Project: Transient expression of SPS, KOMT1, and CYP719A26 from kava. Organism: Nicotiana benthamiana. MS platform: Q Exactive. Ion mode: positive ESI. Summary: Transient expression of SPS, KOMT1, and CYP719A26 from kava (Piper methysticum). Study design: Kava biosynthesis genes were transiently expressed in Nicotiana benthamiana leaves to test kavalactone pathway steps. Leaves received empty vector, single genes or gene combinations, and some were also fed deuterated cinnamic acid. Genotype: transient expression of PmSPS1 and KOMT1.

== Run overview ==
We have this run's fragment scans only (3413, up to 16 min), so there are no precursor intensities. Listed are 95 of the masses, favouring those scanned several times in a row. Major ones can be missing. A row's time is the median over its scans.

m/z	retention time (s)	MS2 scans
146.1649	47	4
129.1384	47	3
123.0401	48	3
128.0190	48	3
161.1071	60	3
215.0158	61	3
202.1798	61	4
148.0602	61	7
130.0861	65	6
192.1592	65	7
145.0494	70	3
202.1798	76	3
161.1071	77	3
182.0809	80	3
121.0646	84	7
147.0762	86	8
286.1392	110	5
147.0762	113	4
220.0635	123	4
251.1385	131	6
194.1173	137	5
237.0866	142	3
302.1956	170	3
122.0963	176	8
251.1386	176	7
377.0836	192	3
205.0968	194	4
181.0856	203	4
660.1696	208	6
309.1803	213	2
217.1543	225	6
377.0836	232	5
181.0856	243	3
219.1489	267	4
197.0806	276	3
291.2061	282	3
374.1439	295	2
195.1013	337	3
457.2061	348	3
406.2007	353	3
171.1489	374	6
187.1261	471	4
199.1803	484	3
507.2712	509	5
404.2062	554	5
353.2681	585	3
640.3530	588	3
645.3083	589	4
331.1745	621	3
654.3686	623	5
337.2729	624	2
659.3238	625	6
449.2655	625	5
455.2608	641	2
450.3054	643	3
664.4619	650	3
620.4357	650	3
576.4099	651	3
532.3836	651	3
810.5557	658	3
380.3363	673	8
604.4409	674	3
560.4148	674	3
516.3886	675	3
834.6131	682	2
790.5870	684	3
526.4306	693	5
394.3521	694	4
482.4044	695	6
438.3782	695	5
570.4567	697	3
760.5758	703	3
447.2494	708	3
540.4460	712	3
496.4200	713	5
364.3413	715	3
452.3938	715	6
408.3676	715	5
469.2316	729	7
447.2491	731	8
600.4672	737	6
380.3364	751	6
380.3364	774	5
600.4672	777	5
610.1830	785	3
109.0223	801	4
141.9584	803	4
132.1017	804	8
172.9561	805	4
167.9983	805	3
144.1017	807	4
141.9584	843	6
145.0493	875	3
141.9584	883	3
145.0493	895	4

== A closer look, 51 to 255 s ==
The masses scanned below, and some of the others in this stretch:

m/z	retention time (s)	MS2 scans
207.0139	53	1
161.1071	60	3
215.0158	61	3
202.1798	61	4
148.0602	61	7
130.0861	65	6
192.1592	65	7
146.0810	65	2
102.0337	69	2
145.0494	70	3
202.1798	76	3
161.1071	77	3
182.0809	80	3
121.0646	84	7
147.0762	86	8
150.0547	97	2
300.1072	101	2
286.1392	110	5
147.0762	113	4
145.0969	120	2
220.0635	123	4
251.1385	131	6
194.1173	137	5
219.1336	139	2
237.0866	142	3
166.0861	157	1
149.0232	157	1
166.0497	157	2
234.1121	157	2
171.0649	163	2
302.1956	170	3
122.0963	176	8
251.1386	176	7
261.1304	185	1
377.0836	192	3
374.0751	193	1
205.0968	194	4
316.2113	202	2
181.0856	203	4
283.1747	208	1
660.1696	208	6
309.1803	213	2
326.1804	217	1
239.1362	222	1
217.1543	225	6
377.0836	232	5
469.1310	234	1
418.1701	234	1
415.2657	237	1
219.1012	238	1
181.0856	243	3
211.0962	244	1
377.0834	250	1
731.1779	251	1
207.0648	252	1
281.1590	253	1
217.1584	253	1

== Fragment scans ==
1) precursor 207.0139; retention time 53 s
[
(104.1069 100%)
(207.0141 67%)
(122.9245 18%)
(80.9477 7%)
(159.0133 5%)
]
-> Ion formula C5H9KN2NaO3+; adduct and structure open. This ion alone may not settle the call. Much of the strong signal is not assigned to this ion.

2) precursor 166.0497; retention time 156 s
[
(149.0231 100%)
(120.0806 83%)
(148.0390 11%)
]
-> Ion formula probably C8H8NO3+. Estimated probability 0.73.
Peak formulas, by exact mass:
- 149.0231 C8H5O3+
- 148.0390 C8H6NO2+

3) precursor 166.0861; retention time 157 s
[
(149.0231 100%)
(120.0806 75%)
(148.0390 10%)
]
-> [M+H]+ of C9H11NO2, probably Phenylalanine, NC(Cc1ccccc1)C(=O)O. Much of the strong signal is not assigned to this ion.

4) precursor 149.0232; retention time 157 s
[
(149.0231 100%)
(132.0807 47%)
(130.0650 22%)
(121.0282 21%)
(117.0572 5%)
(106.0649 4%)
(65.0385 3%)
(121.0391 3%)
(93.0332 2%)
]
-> Ion formula probably C8H5O3+. This ion alone may not settle the call.

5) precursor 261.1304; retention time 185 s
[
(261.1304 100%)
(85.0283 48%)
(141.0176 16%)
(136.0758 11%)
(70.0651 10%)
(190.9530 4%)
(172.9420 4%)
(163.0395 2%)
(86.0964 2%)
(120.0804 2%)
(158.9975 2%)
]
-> By mass alone: 136.0758 C8H10NO+, 70.0651 C4H8N+.

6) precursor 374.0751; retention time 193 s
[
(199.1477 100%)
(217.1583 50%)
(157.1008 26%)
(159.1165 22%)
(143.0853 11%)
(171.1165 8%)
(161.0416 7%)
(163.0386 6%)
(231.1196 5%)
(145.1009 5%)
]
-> By mass alone: 171.1165 C13H15+, 159.1165 C12H15+, 157.1008 C12H13+, 145.1009 C11H13+, 143.0853 C11H11+.

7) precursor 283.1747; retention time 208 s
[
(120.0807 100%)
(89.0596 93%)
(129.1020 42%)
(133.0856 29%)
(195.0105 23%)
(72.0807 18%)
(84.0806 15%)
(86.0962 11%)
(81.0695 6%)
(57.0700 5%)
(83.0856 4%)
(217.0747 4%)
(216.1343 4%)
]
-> By mass alone: 133.0856 C6H13O3+, 129.1020 C6H13N2O+, 120.0807 C8H10N+, 89.0596 C4H9O2+, 86.0962 C5H12N+, 84.0806 C5H10N+, 81.0695 C6H9+, 72.0807 C4H10N+.

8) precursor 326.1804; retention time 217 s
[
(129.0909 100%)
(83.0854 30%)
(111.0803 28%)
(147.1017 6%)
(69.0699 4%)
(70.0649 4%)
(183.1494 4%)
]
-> Ion C13H28NO8+, likely [M+NH4]+ of C13H24O8; structure open. Estimated probability 0.98. Class: Fatty Acyls.
Peak formulas, by exact mass:
- 147.1017 C7H15O3+
- 129.0909 C7H13O2+
- 111.0803 C7H11O+
- 83.0854 C6H11+
- 69.0699 C5H9+

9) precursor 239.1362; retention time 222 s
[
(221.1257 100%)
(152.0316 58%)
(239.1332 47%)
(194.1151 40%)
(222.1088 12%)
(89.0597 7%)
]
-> Ion C10H20N2NaO3+, likely [M+Na]+ of C10H20N2O3; structure open. Estimated probability 0.99. Class: Carboxylic acids and derivatives.
Peak formulas, by exact mass:
- 222.1088 C10H17NNaO3+
- 221.1257 C10H18N2NaO2+
- 194.1151 C9H17NNaO2+
- 152.0316 C5H7NNaO3+
- 89.0597 C4H9O2+
Structure candidates for C10H20N2O3 [M+Na]+, most likely first:
- 5-amino-5-oxo-2-(pentylamino)pentanoic acid, CCCCCNC(CCC(N)=O)C(=O)O, p=0.05
- 5-amino-2-(3-methylbutylamino)-5-oxopentanoic acid, CC(C)CCNC(CCC(N)=O)C(=O)O, p=0.03
- 5-amino-5-oxo-2-(pentan-2-ylamino)pentanoic acid, CCCC(C)NC(CCC(N)=O)C(=O)O, p=0.03
- not listed, p=0.89

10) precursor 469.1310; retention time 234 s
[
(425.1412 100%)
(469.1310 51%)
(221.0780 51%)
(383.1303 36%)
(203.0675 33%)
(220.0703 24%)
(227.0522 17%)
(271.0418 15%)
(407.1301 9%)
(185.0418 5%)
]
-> Ion C19H26NaO12+, likely [M+Na]+ of C19H26O12; structure open. Estimated probability 0.97.
Peak formulas, by exact mass:
- 469.1310 C19H26NaO12+ precursor
- 425.1412 C18H26NaO10+
- 407.1301 C18H24NaO9+
- 383.1303 C16H24NaO9+
- 271.0418 C9H12NaO8+
- 227.0522 C8H12NaO6+
- 221.0780 C10H14NaO4+
- 220.0703 C10H13NaO4+•
- 203.0675 C10H12NaO3+
- 185.0418 C6H10NaO5+

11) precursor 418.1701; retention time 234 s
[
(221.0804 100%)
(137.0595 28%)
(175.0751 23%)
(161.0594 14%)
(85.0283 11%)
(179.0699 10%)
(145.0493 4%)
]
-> Ion C18H28NO10+, likely [M+NH4]+ of C18H24O10; structure open. Estimated probability 0.99.
Peak formulas, by exact mass:
- 221.0804 C12H13O4+
- 179.0699 C10H11O3+
- 175.0751 C11H11O2+
- 161.0594 C10H9O2+
- 145.0493 C6H9O4+
- 137.0595 C8H9O2+
- 85.0283 C4H5O2+

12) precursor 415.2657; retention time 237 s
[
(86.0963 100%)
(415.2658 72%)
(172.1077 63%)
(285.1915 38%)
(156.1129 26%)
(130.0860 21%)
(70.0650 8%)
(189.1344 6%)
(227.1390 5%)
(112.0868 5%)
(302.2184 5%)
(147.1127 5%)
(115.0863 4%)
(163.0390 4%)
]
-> Ion C18H35N6O5+, likely [M+H]+ of C18H34N6O5; structure open. Estimated probability 0.97. Class: Polypeptides.
Peak formulas, by exact mass:
- 415.2658 C18H35N6O5+ precursor
- 302.2184 C13H28N5O3+
- 285.1915 C13H25N4O3+
- 227.1390 C11H19N2O3+
- 189.1344 C7H17N4O2+
- 172.1077 C7H14N3O2+
- 163.0390 C9H7O3+
- 156.1129 C7H14N3O+
- 147.1127 C6H15N2O2+
- 130.0860 C6H12NO2+
- 115.0863 C5H11N2O+
- 112.0868 C5H10N3+
- 86.0963 C5H12N+
- 70.0650 C4H8N+

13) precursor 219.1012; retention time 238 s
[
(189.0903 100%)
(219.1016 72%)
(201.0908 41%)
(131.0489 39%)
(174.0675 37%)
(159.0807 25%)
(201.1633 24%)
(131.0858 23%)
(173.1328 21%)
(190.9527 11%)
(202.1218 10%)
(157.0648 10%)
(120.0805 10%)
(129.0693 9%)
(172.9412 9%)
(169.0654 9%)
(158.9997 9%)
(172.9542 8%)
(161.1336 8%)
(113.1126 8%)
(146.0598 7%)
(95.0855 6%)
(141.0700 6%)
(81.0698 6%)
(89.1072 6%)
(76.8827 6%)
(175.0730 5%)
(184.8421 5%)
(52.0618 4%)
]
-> Ion formula C13H15O3+; adduct and structure open. Estimated probability 1.00.
Peak formulas, by exact mass:
- 219.1016 C13H15O3+ precursor
- 201.0908 C13H13O2+
- 189.0903 C12H13O2+
- 174.0675 C11H10O2+•
- 169.0654 C12H9O+
- 159.0807 C11H11O+
- 157.0648 C11H9O+
- 141.0700 C11H9+
- 131.0858 C10H11+
- 131.0489 C9H7O+
- 129.0693 C10H9+
- 95.0855 C7H11+
- 81.0698 C6H9+

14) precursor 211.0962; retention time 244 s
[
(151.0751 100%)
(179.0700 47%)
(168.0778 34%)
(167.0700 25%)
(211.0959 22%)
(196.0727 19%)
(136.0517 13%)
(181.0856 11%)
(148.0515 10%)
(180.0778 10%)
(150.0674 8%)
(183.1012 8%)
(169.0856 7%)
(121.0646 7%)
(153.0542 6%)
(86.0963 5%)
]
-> Ion formula C11H15O4+; adduct and structure open. Estimated probability 1.00.
Peak formulas, by exact mass:
- 211.0959 C11H15O4+ precursor
- 196.0727 C10H12O4+•
- 183.1012 C10H15O3+
- 181.0856 C10H13O3+
- 179.0700 C10H11O3+
- 169.0856 C9H13O3+
- 168.0778 C9H12O3+•
- 167.0700 C9H11O3+
- 153.0542 C8H9O3+
- 151.0751 C9H11O2+
- 136.0517 C8H8O2+•
- 121.0646 C8H9O+

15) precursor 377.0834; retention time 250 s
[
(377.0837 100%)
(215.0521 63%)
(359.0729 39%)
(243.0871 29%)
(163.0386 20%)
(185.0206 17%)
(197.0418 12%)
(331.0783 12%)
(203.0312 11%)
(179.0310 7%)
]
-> Ion formula C16H18NaO9+; adduct and structure open. Estimated probability 1.00. Class: Organooxygen compounds. May be an in-source fragment.
Peak formulas, by exact mass:
- 377.0837 C16H18NaO9+ precursor
- 359.0729 C16H16NaO8+
- 331.0783 C15H16NaO7+
- 215.0521 C7H12NaO6+
- 203.0312 C9H8NaO4+
- 197.0418 C7H10NaO5+
- 185.0206 C9H6NaO3+
- 179.0310 C7H8NaO4+
- 163.0386 C9H7O3+

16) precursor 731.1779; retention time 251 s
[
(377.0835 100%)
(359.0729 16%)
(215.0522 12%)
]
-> Ion formula C32H36NaO18+; adduct and structure open. Estimated probability 0.98. Class: Organooxygen compounds.
Peak formulas, by exact mass:
- 377.0835 C16H18NaO9+
- 359.0729 C16H16NaO8+
- 215.0522 C7H12NaO6+

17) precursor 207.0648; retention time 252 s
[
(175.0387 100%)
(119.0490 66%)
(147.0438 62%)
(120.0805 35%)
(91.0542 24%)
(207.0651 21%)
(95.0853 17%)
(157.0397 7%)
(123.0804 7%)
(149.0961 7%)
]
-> Precursor ion composition C11H11O4+; no structure assigned.
Peak formulas, by exact mass:
- 207.0651 C11H11O4+ precursor
- 175.0387 C10H7O3+
- 147.0438 C9H7O2+
- 123.0804 C8H11O+
- 119.0490 C8H7O+
- 91.0542 C7H7+

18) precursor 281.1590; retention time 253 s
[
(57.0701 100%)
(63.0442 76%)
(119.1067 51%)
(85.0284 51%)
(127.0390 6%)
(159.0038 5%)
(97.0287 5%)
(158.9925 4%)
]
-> Ion C12H25O7+, likely [M+H]+ of C12H24O7; structure open. Estimated probability 0.99. Class: Organooxygen compounds.
Peak formulas, by exact mass:
- 127.0390 C6H7O3+
- 119.1067 C6H15O2+
- 97.0287 C5H5O2+
- 85.0284 C4H5O2+
- 63.0442 C2H7O2+
- 57.0701 C4H9+
Structure candidates for C12H24O7 [M+H]+, most likely first:
- 2-(2-butoxyethoxy)-6-(hydroxymethyl)oxane-3,4,5-triol, CCCCOCCOC1OC(CO)C(O)C(O)C1O (in silico), p=0.22
- not listed, p=0.78

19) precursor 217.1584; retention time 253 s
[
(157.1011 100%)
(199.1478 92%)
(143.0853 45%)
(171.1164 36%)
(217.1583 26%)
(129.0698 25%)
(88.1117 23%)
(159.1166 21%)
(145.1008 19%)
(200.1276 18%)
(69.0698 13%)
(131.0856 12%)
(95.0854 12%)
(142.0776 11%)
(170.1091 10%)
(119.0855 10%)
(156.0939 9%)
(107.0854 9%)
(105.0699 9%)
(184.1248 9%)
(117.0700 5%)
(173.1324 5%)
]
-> Ion formula C15H21O+; adduct and structure open. Estimated probability 1.00. Class: Prenol lipids.
Peak formulas, by exact mass:
- 217.1583 C15H21O+ precursor
- 199.1478 C15H19+
- 173.1324 C13H17+
- 171.1164 C13H15+
- 159.1166 C12H15+
- 157.1011 C12H13+
- 145.1008 C11H13+
- 143.0853 C11H11+
- 142.0776 C11H10+•
- 131.0856 C10H11+
- 129.0698 C10H9+
- 119.0855 C9H11+
- 117.0700 C9H9+
- 107.0854 C8H11+
- 105.0699 C8H9+
- 95.0854 C7H11+
- 69.0698 C5H9+

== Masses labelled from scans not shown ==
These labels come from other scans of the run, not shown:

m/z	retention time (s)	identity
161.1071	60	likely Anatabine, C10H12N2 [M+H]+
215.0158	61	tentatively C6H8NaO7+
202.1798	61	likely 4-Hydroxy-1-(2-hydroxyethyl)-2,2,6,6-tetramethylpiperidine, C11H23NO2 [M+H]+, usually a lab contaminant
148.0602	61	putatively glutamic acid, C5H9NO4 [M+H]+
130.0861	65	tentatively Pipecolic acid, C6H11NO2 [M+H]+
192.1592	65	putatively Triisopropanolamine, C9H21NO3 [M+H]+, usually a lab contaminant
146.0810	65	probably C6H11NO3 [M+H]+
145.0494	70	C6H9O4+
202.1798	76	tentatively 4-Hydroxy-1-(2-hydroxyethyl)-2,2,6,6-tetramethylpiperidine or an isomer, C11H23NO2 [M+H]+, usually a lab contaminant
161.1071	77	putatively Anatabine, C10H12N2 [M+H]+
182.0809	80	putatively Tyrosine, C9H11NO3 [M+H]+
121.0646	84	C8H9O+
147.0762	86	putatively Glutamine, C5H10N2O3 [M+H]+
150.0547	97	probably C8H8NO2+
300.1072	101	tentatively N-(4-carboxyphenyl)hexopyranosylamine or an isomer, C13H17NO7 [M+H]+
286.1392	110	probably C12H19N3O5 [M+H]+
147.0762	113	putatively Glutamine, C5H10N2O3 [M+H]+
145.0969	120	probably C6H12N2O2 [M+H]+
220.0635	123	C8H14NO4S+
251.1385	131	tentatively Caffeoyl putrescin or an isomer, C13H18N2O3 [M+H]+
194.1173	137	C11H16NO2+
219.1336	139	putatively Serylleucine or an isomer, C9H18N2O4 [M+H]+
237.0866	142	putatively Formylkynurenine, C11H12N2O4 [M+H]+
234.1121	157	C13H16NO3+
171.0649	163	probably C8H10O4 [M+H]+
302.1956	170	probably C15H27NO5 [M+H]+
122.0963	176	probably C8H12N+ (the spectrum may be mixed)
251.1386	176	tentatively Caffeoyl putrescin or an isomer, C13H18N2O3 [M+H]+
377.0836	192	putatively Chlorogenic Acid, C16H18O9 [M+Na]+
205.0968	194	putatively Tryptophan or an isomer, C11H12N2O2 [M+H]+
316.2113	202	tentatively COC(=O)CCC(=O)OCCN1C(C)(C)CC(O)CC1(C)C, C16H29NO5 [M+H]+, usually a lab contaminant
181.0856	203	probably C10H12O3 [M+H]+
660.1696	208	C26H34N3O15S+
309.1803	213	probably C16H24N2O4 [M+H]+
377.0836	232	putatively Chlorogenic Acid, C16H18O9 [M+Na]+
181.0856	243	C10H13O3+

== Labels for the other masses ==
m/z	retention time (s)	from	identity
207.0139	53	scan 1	probably C5H9KN2NaO3+ (the spectrum may be mixed)
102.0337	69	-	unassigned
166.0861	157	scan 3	likely Phenylalanine, C9H11NO2 [M+H]+ (the spectrum may be mixed)
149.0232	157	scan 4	tentatively C8H5O3+
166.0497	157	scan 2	tentatively C8H8NO3+
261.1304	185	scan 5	unassigned
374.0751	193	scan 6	unassigned
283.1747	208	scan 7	unassigned
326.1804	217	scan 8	probably C13H24O8 [M+NH4]+
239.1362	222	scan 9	probably C10H20N2O3 [M+Na]+
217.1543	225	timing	probably [M+H]+ of the molecule that gives 239.1362 (C10H20N2O3)
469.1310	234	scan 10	probably C19H26O12 [M+Na]+
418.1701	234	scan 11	probably C18H24O10 [M+NH4]+
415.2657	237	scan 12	probably C18H34N6O5 [M+H]+
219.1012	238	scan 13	C13H15O3+
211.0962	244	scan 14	C11H15O4+
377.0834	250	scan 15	C16H18NaO9+
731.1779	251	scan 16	C32H36NaO18+
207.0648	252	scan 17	C11H11O4+
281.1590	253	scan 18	probably C12H24O7 [M+H]+
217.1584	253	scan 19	C15H21O+

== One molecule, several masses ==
- At 222 s, 2 masses probably come from one molecule, C10H20N2O3: 239.1362 [M+Na]+ and 217.1543 [M+H]+.